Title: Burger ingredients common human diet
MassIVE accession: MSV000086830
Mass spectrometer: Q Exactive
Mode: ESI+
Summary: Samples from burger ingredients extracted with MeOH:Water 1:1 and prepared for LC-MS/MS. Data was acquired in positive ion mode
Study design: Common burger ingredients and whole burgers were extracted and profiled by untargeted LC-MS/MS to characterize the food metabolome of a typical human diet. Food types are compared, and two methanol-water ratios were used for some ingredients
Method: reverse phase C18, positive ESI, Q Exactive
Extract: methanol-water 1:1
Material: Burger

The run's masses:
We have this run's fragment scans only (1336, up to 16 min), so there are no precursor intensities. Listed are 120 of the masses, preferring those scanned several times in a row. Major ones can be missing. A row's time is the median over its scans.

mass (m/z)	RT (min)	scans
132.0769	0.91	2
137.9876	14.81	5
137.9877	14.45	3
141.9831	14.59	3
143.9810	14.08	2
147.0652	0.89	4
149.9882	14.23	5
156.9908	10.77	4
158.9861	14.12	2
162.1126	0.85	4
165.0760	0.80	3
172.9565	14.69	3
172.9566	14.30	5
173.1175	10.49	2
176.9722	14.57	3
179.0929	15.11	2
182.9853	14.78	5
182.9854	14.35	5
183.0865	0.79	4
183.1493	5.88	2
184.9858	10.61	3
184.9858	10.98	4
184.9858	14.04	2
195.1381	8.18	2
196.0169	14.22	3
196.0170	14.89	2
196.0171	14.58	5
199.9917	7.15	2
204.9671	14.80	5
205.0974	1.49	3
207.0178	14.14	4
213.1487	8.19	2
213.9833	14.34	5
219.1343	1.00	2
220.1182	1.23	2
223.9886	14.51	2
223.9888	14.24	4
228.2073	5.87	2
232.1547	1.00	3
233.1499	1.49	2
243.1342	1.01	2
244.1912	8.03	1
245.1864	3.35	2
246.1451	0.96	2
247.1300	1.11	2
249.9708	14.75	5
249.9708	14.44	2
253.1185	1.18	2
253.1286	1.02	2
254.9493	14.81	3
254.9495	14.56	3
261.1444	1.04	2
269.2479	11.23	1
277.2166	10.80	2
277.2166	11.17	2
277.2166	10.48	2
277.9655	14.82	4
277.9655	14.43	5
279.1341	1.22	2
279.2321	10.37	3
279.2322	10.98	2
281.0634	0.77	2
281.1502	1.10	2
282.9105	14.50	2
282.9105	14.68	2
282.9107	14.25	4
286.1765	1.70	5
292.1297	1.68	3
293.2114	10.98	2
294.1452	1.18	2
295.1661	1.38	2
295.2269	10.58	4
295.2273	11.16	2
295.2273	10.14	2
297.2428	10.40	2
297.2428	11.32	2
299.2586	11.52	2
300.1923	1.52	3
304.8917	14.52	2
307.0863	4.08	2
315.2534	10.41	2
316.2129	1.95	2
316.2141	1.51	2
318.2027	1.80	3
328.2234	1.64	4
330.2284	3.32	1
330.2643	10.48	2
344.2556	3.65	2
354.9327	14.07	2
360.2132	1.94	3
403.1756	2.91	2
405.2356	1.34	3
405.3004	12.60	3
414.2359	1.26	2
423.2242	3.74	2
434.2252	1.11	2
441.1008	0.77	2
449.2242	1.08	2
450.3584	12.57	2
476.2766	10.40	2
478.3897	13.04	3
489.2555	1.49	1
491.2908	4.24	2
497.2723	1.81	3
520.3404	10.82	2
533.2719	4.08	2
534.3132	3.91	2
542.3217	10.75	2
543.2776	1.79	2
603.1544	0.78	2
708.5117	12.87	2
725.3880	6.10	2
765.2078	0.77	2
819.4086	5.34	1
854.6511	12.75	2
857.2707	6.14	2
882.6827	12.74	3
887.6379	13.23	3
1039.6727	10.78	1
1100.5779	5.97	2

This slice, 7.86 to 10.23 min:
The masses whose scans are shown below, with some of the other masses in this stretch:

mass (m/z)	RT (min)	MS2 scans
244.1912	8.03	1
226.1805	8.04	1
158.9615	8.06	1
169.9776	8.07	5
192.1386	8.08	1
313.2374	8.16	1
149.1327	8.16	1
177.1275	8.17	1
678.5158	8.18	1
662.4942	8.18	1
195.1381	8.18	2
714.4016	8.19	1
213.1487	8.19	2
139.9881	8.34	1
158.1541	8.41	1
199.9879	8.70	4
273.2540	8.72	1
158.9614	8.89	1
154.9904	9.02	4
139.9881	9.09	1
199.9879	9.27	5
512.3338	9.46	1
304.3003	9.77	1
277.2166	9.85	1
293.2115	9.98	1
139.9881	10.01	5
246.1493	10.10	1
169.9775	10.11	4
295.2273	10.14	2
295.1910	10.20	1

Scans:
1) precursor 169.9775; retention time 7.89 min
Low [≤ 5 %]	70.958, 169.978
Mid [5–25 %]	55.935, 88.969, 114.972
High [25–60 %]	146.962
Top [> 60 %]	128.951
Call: Reads as inorganic or metal-containing ion.

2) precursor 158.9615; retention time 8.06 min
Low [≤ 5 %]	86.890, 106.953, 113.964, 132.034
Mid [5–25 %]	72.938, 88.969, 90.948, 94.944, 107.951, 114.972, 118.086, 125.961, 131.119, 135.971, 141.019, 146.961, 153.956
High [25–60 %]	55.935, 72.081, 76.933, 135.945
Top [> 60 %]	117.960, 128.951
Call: Reads as salt cluster ion.

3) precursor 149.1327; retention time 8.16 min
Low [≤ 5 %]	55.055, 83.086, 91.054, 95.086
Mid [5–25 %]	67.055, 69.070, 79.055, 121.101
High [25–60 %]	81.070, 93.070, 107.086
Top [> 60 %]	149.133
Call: Ion formula C11H17+; adduct and structure open.
Peak formulas, by exact mass: 55.055 = C4H7+; 67.055 = C5H7+; 69.070 = C5H9+; 79.055 = C6H7+; 81.070 = C6H9+; 83.086 = C6H11+; 91.054 = C7H7+; 93.070 = C7H9+; 95.086 = C7H11+; 107.086 = C8H11+; 121.101 = C9H13+; 149.133 = C11H17+ precursor

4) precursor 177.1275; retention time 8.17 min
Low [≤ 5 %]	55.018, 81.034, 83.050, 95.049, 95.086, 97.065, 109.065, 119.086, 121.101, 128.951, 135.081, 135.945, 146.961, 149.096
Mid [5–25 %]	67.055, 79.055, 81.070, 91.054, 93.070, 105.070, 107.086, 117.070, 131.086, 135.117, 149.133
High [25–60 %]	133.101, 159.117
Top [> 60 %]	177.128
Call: Ion formula C12H17O+; adduct and structure open.
Peak formulas, by exact mass: 67.055 = C5H7+; 79.055 = C6H7+; 81.034 = C5H5O+; 81.070 = C6H9+; 83.050 = C5H7O+; 91.054 = C7H7+; 93.070 = C7H9+; 95.049 = C6H7O+; 95.086 = C7H11+; 97.065 = C6H9O+; 105.070 = C8H9+; 107.086 = C8H11+; 109.065 = C7H9O+; 117.070 = C9H9+; 119.086 = C9H11+; 121.101 = C9H13+; 131.086 = C10H11+; 133.101 = C10H13+; 135.081 = C9H11O+; 135.117 = C10H15+; 149.096 = C10H13O+; 149.133 = C11H17+; 159.117 = C12H15+; 177.128 = C12H17O+ precursor

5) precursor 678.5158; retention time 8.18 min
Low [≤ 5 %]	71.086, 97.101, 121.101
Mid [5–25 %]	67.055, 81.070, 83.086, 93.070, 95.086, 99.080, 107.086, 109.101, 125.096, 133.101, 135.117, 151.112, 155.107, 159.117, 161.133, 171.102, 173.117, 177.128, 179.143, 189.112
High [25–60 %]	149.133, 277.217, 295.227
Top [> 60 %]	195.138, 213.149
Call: C36H72NO10+; most likely C36H68O10 as [M+NH4]+. No structure assigned.
Peak formulas, by exact mass: 67.055 = C5H7+; 71.086 = C5H11+; 81.070 = C6H9+; 83.086 = C6H11+; 93.070 = C7H9+; 95.086 = C7H11+; 97.101 = C7H13+; 99.080 = C6H11O+; 107.086 = C8H11+; 109.101 = C8H13+; 121.101 = C9H13+; 125.096 = C8H13O+; 133.101 = C10H13+; 135.117 = C10H15+; 149.133 = C11H17+; 151.112 = C10H15O+; 155.107 = C9H15O2+; 159.117 = C12H15+; 161.133 = C12H17+; 171.102 = C9H15O3+; 173.117 = C9H17O3+; 177.128 = C12H17O+; 179.143 = C12H19O+; 189.112 = C9H17O4+; 195.138 = C12H19O2+; 213.149 = C12H21O3+; 277.217 = C18H29O2+; 295.227 = C18H31O3+

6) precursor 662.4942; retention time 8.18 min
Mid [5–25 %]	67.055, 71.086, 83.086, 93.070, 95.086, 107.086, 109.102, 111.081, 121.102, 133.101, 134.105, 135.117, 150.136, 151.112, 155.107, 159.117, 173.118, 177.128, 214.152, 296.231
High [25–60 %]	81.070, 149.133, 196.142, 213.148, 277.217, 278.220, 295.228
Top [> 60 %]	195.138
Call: Fragments with one fitting formula: 173.118 C9H17O3+, 159.117 C12H15+, 155.107 C9H15O2+, 151.112 C10H15O+, 149.133 C11H17+, 135.117 C10H15+, 133.101 C10H13+, 121.102 C9H13+, 111.081 C7H11O+, 109.102 C8H13+, 107.086 C8H11+, 95.086 C7H11+, 93.070 C7H9+, 83.086 C6H11+, 81.070 C6H9+, 71.086 C5H11+, 67.055 C5H7+.

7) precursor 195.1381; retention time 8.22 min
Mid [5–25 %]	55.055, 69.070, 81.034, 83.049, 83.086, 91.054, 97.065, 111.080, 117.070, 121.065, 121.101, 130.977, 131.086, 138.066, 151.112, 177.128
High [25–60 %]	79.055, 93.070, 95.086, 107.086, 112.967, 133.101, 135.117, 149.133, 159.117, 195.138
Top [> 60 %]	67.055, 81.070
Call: Ion formula C12H19O2+; adduct and structure open.
Peak formulas, by exact mass: 55.055 = C4H7+; 67.055 = C5H7+; 69.070 = C5H9+; 79.055 = C6H7+; 81.034 = C5H5O+; 81.070 = C6H9+; 83.049 = C5H7O+; 83.086 = C6H11+; 91.054 = C7H7+; 93.070 = C7H9+; 95.086 = C7H11+; 97.065 = C6H9O+; 107.086 = C8H11+; 111.080 = C7H11O+; 117.070 = C9H9+; 121.065 = C8H9O+; 121.101 = C9H13+; 131.086 = C10H11+; 133.101 = C10H13+; 135.117 = C10H15+; 149.133 = C11H17+; 151.112 = C10H15O+; 159.117 = C12H15+; 177.128 = C12H17O+; 195.138 = C12H19O2+ precursor

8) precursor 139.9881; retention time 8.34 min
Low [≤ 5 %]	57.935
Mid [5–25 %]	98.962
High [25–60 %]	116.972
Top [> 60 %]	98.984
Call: Reads as inorganic or metal-containing ion.

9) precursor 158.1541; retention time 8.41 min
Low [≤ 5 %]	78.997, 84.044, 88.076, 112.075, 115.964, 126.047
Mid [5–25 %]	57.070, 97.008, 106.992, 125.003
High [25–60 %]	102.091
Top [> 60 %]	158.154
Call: C9H20NO+; most likely C9H19NO as [M+H]+. No structure assigned.
Peak formulas, by exact mass: 57.070 = C4H9+; 88.076 = C4H10NO+; 102.091 = C5H12NO+; 158.154 = C9H20NO+ precursor

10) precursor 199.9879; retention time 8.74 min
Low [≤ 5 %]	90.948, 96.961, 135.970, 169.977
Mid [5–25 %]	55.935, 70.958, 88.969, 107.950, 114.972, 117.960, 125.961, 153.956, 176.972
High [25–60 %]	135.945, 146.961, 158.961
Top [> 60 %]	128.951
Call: Reads as inorganic or metal-containing ion.

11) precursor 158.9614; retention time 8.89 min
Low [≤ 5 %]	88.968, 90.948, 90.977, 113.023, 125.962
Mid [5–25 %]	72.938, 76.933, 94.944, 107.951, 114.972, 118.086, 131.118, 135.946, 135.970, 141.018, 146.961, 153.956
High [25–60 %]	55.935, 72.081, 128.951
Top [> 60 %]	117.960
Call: Reads as salt cluster ion.

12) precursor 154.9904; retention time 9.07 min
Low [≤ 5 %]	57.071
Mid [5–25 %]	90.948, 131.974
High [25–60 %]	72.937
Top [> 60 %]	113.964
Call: Reads as inorganic or metal-containing ion.

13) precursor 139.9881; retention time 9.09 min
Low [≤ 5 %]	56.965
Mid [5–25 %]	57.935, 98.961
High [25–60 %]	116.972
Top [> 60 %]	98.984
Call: Reads as inorganic or metal-containing ion.

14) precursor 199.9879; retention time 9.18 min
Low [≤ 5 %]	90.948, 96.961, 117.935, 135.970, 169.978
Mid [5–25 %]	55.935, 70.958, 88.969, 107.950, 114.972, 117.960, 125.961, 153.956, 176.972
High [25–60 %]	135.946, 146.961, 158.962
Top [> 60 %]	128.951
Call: Reads as inorganic or metal-containing ion.

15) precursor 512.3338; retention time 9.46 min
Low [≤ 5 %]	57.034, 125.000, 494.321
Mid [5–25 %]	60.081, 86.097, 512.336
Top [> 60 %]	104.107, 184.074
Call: A weak lead: LPC 16:0;O, C24H50NO8P, [M+H]+.
Peak formulas, by exact mass: 60.081 = C3H10N+; 86.097 = C5H12N+; 104.107 = C5H14NO+; 125.000 = C2H6O4P+; 184.074 = C5H15NO4P+; 512.336 = C24H51NO8P+ precursor

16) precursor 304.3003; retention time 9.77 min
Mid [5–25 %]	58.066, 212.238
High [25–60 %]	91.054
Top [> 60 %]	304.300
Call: Benzododecinium, CCCCCCCCCCCC[N+](C)(C)Cc1ccccc1 or a close isomer (C21H38N, [M]+). Class: Benzene and substituted derivatives.
Peak formulas, by exact mass: 58.066 = C3H8N+; 91.054 = C7H7+; 212.238 = C14H30N+; 304.300 = C21H38N+ precursor

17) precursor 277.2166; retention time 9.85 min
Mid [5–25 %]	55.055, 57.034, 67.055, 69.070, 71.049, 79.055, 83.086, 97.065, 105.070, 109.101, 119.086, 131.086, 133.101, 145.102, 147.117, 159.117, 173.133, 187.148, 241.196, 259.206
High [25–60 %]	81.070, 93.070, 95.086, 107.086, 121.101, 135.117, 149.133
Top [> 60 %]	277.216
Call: Ion formula C18H29O2+; adduct and structure open. Class: Fatty Acyls.
Peak formulas, by exact mass: 55.055 = C4H7+; 57.034 = C3H5O+; 67.055 = C5H7+; 69.070 = C5H9+; 71.049 = C4H7O+; 79.055 = C6H7+; 81.070 = C6H9+; 83.086 = C6H11+; 93.070 = C7H9+; 95.086 = C7H11+; 97.065 = C6H9O+; 105.070 = C8H9+; 107.086 = C8H11+; 109.101 = C8H13+; 119.086 = C9H11+; 121.101 = C9H13+; 131.086 = C10H11+; 133.101 = C10H13+; 135.117 = C10H15+; 145.102 = C11H13+; 147.117 = C11H15+; 149.133 = C11H17+; 159.117 = C12H15+; 173.133 = C13H17+; 187.148 = C14H19+; 241.196 = C18H25+; 259.206 = C18H27O+; 277.216 = C18H29O2+ precursor

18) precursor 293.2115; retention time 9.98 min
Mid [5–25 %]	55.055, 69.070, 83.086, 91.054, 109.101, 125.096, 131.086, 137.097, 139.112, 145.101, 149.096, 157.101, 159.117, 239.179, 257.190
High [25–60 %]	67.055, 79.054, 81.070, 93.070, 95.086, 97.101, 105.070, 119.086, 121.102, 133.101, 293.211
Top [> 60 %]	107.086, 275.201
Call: Ion formula C18H29O3+; adduct and structure open. Class: Fatty Acyls.
Peak formulas, by exact mass: 55.055 = C4H7+; 67.055 = C5H7+; 69.070 = C5H9+; 79.054 = C6H7+; 81.070 = C6H9+; 83.086 = C6H11+; 91.054 = C7H7+; 93.070 = C7H9+; 95.086 = C7H11+; 97.101 = C7H13+; 105.070 = C8H9+; 107.086 = C8H11+; 109.101 = C8H13+; 119.086 = C9H11+; 121.102 = C9H13+; 125.096 = C8H13O+; 131.086 = C10H11+; 133.101 = C10H13+; 137.097 = C9H13O+; 139.112 = C9H15O+; 145.101 = C11H13+; 149.096 = C10H13O+; 157.101 = C12H13+; 159.117 = C12H15+; 239.179 = C18H23+; 257.190 = C18H25O+; 275.201 = C18H27O2+; 293.211 = C18H29O3+ precursor

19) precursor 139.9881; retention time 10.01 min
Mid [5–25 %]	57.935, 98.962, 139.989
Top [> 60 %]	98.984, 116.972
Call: Reads as inorganic or metal-containing ion.

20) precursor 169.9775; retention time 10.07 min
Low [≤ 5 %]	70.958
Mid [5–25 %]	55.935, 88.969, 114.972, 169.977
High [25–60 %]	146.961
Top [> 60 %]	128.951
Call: Reads as inorganic or metal-containing ion.

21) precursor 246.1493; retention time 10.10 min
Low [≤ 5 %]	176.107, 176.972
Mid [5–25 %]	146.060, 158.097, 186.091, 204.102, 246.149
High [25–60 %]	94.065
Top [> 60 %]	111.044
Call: C15H20NO2+; most likely C15H19NO2 as [M+H]+. No structure assigned.
Peak formulas, by exact mass: 94.065 = C6H8N+; 111.044 = C6H7O2+; 146.060 = C9H8NO+; 158.097 = C11H12N+; 186.091 = C12H12NO+; 204.102 = C12H14NO2+; 246.149 = C15H20NO2+ precursor

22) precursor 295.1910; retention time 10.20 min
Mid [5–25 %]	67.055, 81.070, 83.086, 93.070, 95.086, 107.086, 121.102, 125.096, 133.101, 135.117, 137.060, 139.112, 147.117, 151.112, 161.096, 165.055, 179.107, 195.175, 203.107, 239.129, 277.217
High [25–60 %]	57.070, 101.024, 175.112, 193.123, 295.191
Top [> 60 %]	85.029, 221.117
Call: C17H27O4+; most likely C17H26O4 as [M+H]+. No structure assigned.
Peak formulas, by exact mass: 57.070 = C4H9+; 67.055 = C5H7+; 81.070 = C6H9+; 83.086 = C6H11+; 85.029 = C4H5O2+; 93.070 = C7H9+; 95.086 = C7H11+; 101.024 = C4H5O3+; 107.086 = C8H11+; 121.102 = C9H13+; 125.096 = C8H13O+; 133.101 = C10H13+; 135.117 = C10H15+; 137.060 = C8H9O2+; 139.112 = C9H15O+; 147.117 = C11H15+; 151.112 = C10H15O+; 161.096 = C11H13O+; 165.055 = C9H9O3+; 175.112 = C12H15O+; 179.107 = C11H15O2+; 193.123 = C12H17O2+; 195.175 = C13H23O+; 221.117 = C13H17O3+; 239.129 = C13H19O4+; 295.191 = C17H27O4+ precursor

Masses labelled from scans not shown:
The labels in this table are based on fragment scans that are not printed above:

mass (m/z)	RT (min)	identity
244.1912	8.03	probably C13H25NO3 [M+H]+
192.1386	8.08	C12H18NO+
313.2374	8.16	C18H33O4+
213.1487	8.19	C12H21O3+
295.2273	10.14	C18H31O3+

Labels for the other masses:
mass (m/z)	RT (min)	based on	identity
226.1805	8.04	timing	probably [M+H-H2O]+ of the molecule that gives 244.1912 (C13H25NO3)
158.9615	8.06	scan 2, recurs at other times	probably a salt cluster ion (perhaps background, or a peak's tail)
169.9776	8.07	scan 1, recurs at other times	probably an inorganic or metal-containing ion (perhaps background, or a peak's tail)
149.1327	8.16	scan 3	C11H17+
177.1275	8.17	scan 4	C12H17O+
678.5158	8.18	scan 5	probably C36H68O10 [M+NH4]+
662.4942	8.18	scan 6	unlabelled
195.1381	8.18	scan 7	C12H19O2+
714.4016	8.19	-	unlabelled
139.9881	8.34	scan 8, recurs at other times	probably an inorganic or metal-containing ion (perhaps background, or a peak's tail)
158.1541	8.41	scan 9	probably C9H19NO [M+H]+
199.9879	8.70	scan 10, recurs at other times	probably an inorganic or metal-containing ion (perhaps background, or a peak's tail)
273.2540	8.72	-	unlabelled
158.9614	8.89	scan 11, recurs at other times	probably a salt cluster ion (perhaps background, or a peak's tail)
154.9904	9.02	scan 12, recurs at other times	probably an inorganic or metal-containing ion (perhaps background, or a peak's tail)
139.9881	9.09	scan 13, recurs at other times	probably an inorganic or metal-containing ion (perhaps background, or a peak's tail)
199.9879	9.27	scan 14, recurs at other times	probably an inorganic or metal-containing ion (perhaps background, or a peak's tail)
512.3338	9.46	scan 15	tentatively LPC 16:0;O, C24H50NO8P [M+H]+
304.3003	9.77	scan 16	Benzododecinium or an isomer, C21H38N [M]+, usually a lab contaminant
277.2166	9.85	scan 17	C18H29O2+
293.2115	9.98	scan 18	C18H29O3+
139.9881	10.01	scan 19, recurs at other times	probably an inorganic or metal-containing ion (perhaps background, or a peak's tail)
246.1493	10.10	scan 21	probably C15H19NO2 [M+H]+
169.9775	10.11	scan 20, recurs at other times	probably an inorganic or metal-containing ion (perhaps background, or a peak's tail)
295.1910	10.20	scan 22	probably C17H26O4 [M+H]+

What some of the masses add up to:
- At 8.03 min, 2 masses probably come from one molecule, C13H25NO3: 244.1912 [M+H]+ and 226.1805 [M+H-H2O]+.